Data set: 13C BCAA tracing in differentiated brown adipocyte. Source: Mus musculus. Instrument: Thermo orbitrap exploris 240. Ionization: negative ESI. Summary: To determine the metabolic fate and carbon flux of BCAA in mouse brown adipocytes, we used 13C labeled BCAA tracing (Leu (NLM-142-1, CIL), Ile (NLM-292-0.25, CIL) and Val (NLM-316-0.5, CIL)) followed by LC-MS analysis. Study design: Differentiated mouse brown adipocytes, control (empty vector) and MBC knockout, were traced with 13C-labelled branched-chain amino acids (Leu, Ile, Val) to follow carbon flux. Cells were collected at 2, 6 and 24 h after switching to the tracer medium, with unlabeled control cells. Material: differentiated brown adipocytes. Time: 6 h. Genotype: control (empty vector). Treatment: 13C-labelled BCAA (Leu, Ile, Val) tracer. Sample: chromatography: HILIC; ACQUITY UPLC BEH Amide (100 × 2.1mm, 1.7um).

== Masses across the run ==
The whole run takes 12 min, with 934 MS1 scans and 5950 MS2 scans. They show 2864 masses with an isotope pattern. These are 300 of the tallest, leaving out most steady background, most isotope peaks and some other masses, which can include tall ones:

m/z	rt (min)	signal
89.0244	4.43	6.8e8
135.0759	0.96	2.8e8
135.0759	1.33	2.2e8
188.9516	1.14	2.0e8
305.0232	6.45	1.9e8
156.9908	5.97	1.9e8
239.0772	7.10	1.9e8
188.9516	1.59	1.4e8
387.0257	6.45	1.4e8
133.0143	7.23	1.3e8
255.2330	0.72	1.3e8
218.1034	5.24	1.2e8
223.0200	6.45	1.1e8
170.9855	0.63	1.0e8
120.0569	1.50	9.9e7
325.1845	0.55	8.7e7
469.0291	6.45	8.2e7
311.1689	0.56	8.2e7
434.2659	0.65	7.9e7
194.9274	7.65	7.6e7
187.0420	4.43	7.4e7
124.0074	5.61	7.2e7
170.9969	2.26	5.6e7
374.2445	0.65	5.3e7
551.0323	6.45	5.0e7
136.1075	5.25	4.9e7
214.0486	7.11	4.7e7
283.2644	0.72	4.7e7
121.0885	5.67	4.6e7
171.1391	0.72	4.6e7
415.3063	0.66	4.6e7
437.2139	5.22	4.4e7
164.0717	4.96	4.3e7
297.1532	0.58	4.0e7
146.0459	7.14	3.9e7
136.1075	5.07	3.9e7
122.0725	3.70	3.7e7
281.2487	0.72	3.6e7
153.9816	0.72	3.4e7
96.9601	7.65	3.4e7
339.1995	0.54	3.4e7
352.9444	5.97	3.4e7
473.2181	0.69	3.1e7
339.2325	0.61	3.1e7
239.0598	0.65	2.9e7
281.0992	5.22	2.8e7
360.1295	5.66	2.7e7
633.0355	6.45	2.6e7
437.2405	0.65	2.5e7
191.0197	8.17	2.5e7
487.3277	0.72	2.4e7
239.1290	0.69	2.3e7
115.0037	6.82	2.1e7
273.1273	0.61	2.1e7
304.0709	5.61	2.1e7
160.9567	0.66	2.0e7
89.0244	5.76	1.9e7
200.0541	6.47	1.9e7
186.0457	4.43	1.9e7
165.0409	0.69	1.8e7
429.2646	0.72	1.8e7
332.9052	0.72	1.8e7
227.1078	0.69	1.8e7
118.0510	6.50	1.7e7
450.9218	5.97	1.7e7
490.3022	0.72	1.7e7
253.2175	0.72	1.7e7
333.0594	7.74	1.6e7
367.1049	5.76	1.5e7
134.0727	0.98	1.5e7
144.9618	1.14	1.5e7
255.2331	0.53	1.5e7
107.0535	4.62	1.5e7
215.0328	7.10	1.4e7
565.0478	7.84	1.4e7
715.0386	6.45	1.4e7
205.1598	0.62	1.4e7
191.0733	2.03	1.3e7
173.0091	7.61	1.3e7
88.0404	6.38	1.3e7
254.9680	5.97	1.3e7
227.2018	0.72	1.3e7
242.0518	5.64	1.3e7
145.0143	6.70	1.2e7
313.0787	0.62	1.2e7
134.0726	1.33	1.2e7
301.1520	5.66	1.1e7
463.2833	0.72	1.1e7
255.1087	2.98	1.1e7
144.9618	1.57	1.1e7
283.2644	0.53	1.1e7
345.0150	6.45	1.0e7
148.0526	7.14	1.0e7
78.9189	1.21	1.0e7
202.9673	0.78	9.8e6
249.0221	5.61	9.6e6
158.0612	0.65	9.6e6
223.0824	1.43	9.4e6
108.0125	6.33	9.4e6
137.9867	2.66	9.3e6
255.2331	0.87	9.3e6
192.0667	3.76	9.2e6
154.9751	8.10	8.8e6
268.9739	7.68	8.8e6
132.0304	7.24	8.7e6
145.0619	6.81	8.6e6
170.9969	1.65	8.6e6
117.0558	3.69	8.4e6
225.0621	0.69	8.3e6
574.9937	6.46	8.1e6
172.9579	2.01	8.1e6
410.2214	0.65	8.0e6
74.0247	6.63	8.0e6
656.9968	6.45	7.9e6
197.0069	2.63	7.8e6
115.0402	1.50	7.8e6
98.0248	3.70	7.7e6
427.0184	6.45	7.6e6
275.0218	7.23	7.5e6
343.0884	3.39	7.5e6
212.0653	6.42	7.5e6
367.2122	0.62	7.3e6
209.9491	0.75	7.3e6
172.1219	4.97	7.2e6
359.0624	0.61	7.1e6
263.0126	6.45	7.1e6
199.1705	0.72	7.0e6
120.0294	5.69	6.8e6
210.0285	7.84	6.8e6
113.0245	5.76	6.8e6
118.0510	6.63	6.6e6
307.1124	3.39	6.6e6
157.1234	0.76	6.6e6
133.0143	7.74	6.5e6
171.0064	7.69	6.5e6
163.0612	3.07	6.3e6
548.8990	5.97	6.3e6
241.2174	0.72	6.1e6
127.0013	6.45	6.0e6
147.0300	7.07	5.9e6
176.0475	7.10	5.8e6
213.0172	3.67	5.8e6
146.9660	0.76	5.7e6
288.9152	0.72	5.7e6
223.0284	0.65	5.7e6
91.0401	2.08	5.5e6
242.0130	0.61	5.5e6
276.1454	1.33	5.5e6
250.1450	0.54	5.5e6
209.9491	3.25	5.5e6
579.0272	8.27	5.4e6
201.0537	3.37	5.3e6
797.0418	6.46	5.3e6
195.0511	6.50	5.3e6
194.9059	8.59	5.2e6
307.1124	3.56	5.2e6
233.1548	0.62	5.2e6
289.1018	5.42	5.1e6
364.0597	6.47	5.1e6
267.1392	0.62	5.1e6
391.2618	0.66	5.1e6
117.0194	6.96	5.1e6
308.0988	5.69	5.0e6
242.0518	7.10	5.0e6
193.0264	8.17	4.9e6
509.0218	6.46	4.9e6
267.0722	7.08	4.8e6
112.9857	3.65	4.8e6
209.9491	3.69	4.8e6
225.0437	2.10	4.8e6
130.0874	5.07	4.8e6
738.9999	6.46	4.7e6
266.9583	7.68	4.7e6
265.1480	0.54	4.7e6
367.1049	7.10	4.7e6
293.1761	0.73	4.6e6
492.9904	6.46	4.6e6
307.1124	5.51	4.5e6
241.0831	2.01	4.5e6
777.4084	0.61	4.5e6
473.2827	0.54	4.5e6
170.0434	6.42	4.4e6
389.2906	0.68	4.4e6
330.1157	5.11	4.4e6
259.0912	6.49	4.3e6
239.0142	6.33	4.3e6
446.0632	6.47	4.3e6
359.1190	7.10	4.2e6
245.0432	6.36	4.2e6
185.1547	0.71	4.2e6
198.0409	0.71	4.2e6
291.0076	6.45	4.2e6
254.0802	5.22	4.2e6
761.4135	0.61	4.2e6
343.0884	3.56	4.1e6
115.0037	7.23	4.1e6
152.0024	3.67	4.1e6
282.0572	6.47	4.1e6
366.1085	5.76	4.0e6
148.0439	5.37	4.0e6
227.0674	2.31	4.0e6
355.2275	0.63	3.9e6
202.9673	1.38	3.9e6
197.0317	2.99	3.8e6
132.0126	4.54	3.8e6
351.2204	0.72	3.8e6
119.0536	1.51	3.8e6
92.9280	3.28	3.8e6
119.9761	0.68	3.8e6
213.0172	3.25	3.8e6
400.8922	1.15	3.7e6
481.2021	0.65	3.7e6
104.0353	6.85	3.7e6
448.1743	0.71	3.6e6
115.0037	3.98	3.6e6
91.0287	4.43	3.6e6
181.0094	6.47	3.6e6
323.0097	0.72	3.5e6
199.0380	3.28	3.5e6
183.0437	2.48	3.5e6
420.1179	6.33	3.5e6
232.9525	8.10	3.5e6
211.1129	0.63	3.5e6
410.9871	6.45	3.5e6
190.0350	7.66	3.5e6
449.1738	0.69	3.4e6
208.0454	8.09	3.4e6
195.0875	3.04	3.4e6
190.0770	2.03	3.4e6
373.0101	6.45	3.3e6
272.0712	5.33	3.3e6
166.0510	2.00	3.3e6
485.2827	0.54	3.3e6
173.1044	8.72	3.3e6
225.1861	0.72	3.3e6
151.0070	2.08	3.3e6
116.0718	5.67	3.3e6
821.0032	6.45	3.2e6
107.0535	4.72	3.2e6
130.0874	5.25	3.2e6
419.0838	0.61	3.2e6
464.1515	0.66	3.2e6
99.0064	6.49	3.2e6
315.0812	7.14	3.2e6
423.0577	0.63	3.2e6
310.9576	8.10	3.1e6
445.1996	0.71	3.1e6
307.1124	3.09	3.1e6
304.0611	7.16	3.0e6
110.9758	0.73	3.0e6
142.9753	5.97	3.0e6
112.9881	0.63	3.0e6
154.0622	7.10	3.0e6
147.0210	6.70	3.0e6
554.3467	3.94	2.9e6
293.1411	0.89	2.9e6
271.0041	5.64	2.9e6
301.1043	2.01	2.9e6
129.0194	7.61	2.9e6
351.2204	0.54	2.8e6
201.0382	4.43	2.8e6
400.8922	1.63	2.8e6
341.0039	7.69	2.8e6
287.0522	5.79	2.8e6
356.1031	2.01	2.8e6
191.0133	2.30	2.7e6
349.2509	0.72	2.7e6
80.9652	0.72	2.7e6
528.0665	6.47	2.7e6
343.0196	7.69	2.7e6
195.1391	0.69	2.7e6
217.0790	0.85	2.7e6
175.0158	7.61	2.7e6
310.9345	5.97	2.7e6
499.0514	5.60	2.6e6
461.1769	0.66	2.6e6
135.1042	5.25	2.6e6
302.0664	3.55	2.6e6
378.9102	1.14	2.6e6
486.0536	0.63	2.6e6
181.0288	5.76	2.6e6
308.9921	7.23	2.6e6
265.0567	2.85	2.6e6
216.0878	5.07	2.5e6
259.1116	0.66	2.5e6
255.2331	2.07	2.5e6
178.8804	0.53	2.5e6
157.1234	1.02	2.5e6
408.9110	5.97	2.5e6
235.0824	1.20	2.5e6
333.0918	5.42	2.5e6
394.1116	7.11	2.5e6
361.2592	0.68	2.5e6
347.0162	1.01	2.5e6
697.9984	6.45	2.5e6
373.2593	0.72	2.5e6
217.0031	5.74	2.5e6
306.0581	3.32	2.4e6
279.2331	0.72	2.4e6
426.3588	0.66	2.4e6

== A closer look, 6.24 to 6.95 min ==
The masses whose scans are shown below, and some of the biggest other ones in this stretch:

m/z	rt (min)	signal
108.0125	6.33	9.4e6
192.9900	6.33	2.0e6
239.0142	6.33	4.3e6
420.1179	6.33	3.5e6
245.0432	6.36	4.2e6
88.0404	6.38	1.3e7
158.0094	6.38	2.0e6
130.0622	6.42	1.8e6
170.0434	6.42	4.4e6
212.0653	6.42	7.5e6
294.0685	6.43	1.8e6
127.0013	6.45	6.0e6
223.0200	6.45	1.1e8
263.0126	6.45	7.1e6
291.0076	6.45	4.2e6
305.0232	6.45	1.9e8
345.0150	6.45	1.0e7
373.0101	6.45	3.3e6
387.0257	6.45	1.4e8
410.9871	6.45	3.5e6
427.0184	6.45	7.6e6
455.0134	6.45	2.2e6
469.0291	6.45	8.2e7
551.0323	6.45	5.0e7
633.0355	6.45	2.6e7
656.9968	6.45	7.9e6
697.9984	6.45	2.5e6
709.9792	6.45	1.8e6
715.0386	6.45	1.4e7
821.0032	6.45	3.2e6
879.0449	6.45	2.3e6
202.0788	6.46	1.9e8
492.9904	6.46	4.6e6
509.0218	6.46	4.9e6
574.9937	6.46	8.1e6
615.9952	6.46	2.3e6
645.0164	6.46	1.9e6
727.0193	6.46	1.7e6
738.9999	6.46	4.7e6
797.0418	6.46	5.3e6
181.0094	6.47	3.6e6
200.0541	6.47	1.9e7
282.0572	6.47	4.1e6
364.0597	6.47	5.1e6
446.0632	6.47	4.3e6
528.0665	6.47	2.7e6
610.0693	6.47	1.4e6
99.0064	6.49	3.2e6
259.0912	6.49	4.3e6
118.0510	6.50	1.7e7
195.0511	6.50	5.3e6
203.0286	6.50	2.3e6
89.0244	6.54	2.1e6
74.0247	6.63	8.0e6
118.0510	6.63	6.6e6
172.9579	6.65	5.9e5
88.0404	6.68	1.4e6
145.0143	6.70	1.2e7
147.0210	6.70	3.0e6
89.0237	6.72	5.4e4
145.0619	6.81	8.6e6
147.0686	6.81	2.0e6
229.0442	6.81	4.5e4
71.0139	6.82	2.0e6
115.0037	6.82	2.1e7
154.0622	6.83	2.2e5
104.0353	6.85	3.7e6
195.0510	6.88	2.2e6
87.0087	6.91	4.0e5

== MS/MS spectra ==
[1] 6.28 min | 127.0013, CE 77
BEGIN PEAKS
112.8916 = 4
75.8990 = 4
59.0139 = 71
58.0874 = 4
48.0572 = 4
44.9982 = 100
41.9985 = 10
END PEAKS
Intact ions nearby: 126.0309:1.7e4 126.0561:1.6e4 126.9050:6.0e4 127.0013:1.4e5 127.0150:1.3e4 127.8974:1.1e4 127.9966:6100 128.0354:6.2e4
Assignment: Reads as salt cluster ion (C3H4O4Na-). Confidence 0.97.

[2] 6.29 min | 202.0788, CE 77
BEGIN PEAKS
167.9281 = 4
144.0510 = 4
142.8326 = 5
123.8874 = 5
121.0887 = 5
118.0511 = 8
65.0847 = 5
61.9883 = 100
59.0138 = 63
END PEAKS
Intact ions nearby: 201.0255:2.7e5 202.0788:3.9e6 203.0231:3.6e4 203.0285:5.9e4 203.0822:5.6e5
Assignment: No formula scored well. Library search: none.

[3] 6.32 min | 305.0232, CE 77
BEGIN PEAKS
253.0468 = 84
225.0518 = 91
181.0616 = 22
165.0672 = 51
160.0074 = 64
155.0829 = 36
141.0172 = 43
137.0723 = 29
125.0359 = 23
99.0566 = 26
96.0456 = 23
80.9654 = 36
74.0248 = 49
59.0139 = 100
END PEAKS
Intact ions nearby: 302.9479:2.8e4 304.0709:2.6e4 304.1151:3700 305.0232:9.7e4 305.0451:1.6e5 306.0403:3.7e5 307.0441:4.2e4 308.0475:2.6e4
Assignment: Reads as salt cluster ion (C8H12O8Na3-). A better scan would help confirm this. Confidence 0.95. The spectrum may be mixed.

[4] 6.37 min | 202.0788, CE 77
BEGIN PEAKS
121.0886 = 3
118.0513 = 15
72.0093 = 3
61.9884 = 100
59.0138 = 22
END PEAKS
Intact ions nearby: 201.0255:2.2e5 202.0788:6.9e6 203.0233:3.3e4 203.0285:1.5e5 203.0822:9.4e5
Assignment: No formula scored well. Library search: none.

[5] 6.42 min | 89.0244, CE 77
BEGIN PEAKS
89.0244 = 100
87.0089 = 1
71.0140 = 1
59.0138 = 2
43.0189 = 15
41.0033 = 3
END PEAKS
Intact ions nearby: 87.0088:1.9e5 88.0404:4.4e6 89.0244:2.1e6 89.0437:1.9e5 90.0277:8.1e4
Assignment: Composition C3H5O3-; not identified further. Confidence 1.00.

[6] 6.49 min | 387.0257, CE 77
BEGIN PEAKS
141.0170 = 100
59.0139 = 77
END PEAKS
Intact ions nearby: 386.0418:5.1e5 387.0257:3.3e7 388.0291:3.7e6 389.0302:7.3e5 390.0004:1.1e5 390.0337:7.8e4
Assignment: Reads as salt cluster ion (C10H15O10Na4-). Confidence 0.86.

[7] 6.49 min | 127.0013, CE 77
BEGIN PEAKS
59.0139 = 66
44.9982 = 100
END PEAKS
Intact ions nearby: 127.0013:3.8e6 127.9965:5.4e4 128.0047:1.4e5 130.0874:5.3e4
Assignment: Reads as salt cluster ion (C3H4O4Na-). Confidence 0.97.

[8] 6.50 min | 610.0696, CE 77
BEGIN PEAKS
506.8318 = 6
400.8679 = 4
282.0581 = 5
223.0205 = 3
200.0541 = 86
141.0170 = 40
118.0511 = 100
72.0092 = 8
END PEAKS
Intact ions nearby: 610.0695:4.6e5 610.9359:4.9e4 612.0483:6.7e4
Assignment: Fragments with one fitting formula: 118.0511 C4H8NO3-, 72.0092 C2H2NO2-. No formula scored well. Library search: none.

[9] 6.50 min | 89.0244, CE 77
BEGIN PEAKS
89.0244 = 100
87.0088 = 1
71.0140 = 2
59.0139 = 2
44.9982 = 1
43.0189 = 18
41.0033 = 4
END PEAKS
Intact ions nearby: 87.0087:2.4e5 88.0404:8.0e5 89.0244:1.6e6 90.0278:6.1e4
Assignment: Composition C3H5O3-; not identified further. Confidence 1.00.

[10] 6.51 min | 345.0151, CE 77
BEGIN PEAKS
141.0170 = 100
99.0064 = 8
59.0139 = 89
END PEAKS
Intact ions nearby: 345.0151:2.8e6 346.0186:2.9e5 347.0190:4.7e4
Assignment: Reads as salt cluster ion (C8H13O9Na4-). Confidence 0.91.

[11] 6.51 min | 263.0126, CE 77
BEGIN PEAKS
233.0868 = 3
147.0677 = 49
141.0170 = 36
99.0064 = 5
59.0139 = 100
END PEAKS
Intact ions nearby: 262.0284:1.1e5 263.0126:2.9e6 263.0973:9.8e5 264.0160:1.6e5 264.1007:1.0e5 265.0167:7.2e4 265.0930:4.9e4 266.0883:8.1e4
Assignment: Reads as salt cluster ion (C6H10O7Na3-). Confidence 0.97.

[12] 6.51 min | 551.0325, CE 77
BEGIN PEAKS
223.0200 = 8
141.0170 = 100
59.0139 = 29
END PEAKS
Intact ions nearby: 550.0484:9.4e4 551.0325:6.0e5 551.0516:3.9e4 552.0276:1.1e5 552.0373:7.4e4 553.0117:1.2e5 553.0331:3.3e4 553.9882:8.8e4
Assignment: Reads as salt cluster ion (C14H21O14Na6-). Confidence 0.94.

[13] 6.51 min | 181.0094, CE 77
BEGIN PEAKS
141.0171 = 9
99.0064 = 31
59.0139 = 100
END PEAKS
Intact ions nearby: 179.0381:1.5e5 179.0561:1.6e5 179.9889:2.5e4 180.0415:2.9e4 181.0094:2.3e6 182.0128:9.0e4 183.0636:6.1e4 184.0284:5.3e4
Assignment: Reads as salt cluster ion (C4H7O5Na2-). Confidence 0.97.

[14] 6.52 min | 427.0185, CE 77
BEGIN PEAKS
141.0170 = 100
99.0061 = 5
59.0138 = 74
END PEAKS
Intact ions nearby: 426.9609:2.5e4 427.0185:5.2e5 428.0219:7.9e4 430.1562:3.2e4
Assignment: Reads as salt cluster ion (C10H16O11Na5-). Confidence 0.88.

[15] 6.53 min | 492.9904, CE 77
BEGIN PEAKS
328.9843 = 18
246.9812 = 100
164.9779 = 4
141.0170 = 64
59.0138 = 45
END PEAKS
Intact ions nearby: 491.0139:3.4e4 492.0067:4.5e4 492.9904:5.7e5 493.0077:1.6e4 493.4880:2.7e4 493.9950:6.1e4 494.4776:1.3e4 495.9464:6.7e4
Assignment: Likely inorganic or metal-containing ion. Confidence 0.80.

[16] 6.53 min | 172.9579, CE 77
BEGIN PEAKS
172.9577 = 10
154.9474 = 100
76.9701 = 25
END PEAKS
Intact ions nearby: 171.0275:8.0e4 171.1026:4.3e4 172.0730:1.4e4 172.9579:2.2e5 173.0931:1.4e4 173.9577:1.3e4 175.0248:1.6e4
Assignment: Mass differences fit H2O to 154.9474. Tentative formulas, best first: C5H2ClN2OS- 0.42. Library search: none.

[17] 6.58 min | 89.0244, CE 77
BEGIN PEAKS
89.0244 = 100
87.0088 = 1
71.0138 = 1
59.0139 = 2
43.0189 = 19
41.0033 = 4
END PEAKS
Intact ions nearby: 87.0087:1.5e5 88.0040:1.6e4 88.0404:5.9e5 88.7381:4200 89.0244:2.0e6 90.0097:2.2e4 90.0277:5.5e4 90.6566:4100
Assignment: Composition C3H5O3-; not identified further. Confidence 1.00.

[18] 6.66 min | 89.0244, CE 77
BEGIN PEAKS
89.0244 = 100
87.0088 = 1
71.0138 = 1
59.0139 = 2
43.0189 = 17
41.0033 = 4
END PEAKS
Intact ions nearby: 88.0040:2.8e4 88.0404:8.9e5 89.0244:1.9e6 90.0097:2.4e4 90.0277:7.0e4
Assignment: Composition C3H5O3-; not identified further. Confidence 1.00.

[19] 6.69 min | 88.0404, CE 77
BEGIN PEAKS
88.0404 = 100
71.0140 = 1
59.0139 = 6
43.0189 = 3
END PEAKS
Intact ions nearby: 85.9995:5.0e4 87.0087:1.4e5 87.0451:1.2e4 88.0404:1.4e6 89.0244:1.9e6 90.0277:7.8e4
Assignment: Likely formula C3H7NO2 ([M-H]-, ion C3H6NO2-). Confidence 0.99.
Possible structures for C3H7NO2 [M-H]- (probability): Alanine, CC(N)C(=O)O (0.36) | beta-Alanine, NCCC(=O)O (0.09) | Lactamide, CC(O)C(N)=O (0.07) | Sarcosine, CNCC(=O)O (0.03) | not listed (0.45)

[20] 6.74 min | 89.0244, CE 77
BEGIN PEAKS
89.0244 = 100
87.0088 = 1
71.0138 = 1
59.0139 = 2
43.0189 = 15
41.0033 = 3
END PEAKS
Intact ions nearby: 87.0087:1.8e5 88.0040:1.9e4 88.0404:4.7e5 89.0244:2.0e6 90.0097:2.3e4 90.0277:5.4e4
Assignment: Composition C3H5O3-; not identified further. Confidence 1.00.

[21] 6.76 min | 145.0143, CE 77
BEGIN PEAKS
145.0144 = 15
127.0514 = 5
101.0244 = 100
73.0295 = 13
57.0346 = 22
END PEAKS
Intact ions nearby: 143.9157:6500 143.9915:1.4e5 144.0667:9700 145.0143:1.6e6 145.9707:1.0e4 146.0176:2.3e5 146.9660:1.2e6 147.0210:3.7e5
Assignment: Composition C5H5O5-; not identified further. Confidence 1.00.

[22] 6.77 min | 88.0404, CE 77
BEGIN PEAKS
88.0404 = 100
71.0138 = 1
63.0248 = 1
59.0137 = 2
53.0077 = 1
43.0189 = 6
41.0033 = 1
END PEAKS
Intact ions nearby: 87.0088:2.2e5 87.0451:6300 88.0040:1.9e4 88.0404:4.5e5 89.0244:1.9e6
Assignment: Composition C3H6NO2-; not identified further. Confidence 1.00.

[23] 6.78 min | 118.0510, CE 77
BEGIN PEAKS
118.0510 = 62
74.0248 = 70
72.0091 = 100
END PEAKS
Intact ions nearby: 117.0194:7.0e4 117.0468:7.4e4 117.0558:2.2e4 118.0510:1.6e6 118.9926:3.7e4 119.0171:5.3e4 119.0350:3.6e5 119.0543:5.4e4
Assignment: Composition C4H8NO3-; not identified further. Confidence 1.00. Likely class: Carboxylic acids and derivatives.

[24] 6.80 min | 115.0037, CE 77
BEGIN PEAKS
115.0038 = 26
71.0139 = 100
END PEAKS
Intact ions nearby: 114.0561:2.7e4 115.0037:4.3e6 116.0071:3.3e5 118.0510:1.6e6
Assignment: Composition C4H3O4-; not identified further. Confidence 1.00.

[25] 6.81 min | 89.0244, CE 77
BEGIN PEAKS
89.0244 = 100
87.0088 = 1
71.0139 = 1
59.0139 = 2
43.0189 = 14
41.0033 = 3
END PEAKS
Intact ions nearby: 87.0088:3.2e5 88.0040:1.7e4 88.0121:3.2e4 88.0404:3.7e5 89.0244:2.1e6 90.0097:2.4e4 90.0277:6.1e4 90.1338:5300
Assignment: Composition C3H5O3-; not identified further. Confidence 1.00.

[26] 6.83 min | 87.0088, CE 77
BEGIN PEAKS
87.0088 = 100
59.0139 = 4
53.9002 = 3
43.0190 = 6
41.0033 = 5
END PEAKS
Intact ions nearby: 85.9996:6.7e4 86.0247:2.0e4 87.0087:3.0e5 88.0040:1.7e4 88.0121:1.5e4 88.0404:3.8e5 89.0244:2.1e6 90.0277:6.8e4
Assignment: Composition C3H3O3-; not identified further. Confidence 1.00.

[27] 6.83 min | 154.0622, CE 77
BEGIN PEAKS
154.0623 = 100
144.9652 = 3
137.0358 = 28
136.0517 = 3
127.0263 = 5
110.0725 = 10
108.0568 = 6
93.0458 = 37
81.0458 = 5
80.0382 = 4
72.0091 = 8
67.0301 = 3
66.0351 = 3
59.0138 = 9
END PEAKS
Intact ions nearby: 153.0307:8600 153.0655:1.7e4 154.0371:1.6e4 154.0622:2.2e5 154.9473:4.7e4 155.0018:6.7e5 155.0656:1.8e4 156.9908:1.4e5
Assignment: [M-H]- of histidine (C6H9N3O2); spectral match. NC(Cc1cnc[nH]1)C(=O)O. Compound class: Organic acids and derivatives / Carboxylic acids and derivatives.

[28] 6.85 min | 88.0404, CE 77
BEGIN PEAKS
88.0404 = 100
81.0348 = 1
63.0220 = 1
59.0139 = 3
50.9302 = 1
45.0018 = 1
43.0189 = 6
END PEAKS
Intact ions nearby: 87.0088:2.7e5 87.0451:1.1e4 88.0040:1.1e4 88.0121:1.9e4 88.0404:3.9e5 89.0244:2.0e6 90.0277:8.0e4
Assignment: Likely formula C3H7NO2 ([M-H]-, ion C3H6NO2-). Confidence 0.95.
Possible structures for C3H7NO2 [M-H]- (probability): Alanine, CC(N)C(=O)O (0.08) | beta-Alanine, NCCC(=O)O (0.07) | Sarcosine, CNCC(=O)O (0.05) | not listed (0.80)

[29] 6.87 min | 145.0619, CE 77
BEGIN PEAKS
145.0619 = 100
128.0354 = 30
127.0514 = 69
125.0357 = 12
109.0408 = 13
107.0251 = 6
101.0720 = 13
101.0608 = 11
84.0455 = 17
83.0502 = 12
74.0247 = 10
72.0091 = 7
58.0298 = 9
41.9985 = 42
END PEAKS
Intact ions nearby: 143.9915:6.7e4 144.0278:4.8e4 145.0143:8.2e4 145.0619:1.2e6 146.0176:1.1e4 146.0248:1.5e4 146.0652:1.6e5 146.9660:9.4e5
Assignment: Composition C5H9N2O3-; not identified further. Confidence 1.00. Likely class: Carboxylic acids and derivatives.

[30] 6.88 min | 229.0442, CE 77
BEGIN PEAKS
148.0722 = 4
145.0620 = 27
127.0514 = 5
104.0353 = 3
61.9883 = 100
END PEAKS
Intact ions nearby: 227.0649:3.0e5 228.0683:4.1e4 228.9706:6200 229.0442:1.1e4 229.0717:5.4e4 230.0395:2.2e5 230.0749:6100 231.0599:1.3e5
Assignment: Fragments with one fitting formula: 145.0620 C5H9N2O3-, 127.0514 C5H7N2O2-. No formula scored well. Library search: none. The spectrum may be mixed.

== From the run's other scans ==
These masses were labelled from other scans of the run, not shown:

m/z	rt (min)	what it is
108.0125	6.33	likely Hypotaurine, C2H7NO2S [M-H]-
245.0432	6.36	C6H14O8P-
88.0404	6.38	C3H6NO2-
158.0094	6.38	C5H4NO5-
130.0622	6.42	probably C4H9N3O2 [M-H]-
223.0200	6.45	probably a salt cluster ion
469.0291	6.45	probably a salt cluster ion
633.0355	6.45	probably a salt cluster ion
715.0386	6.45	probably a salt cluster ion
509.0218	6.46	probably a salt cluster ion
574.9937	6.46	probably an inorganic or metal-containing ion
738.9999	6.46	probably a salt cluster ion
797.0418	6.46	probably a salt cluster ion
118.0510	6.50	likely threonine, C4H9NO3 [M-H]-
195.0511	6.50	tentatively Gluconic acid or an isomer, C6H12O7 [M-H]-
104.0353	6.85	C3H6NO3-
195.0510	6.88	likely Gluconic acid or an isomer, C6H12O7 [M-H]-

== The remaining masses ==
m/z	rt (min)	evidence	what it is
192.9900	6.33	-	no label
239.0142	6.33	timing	probably [2M+Na-2H]- of the molecule that gives 108.0125 (likely Hypotaurine)
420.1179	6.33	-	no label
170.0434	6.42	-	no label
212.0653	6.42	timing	probably [M-H+CH3COONa]- of the molecule that gives 130.0622 (C4H9N3O2)
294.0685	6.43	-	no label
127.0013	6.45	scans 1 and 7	probably a salt cluster ion
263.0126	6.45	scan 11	probably a salt cluster ion
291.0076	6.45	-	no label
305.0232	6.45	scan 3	probably a salt cluster ion
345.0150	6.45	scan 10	probably a salt cluster ion
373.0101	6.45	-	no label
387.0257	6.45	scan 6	probably a salt cluster ion
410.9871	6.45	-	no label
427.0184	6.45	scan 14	probably a salt cluster ion
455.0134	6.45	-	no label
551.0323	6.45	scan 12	probably a salt cluster ion
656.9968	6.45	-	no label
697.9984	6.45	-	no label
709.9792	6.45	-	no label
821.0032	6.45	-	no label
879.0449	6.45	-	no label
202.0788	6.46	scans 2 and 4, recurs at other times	no label (perhaps background, or a peak's tail)
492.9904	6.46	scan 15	probably an inorganic or metal-containing ion
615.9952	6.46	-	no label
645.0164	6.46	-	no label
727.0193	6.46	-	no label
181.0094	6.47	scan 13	probably a salt cluster ion
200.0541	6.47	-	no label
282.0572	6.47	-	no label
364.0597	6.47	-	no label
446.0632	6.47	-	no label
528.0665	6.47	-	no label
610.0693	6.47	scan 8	no label
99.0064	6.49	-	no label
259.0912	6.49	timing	probably [2M+Na-2H]- of the molecule that gives 118.0510 (likely threonine)
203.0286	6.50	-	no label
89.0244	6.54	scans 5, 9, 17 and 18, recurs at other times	C3H5O3- (perhaps background, or a peak's tail)
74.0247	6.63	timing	probably an in-source fragment of the molecule that gives 118.0510 (C4H8NO3-)
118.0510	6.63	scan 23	C4H8NO3-
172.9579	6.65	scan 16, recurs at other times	no label (perhaps background, or a peak's tail)
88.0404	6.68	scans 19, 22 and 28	probably C3H7NO2 [M-H]-
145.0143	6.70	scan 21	C5H5O5-
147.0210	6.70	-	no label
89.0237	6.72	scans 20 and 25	C3H5O3-
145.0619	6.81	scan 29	C5H9N2O3-
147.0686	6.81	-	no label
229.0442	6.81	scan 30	no label
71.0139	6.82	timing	probably an in-source fragment of the molecule that gives 115.0037 (C4H3O4-)
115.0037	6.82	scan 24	C4H3O4-
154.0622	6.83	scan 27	putatively histidine, C6H9N3O2 [M-H]-
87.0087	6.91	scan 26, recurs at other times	C3H3O3- (perhaps background, or a peak's tail)

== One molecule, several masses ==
- At 6.33 min, 2 masses probably come from one molecule, likely Hypotaurine (C2H7NO2S): 108.0125 [M-H]- and 239.0142 [2M+Na-2H]-.
- At 6.42 min, 2 masses probably come from one molecule, C4H9N3O2: 130.0622 [M-H]- and 212.0653 [M-H+CH3COONa]-.
- At 6.50 min, 2 masses probably come from one molecule, likely threonine (C4H9NO3): 118.0510 [M-H]- and 259.0912 [2M+Na-2H]-.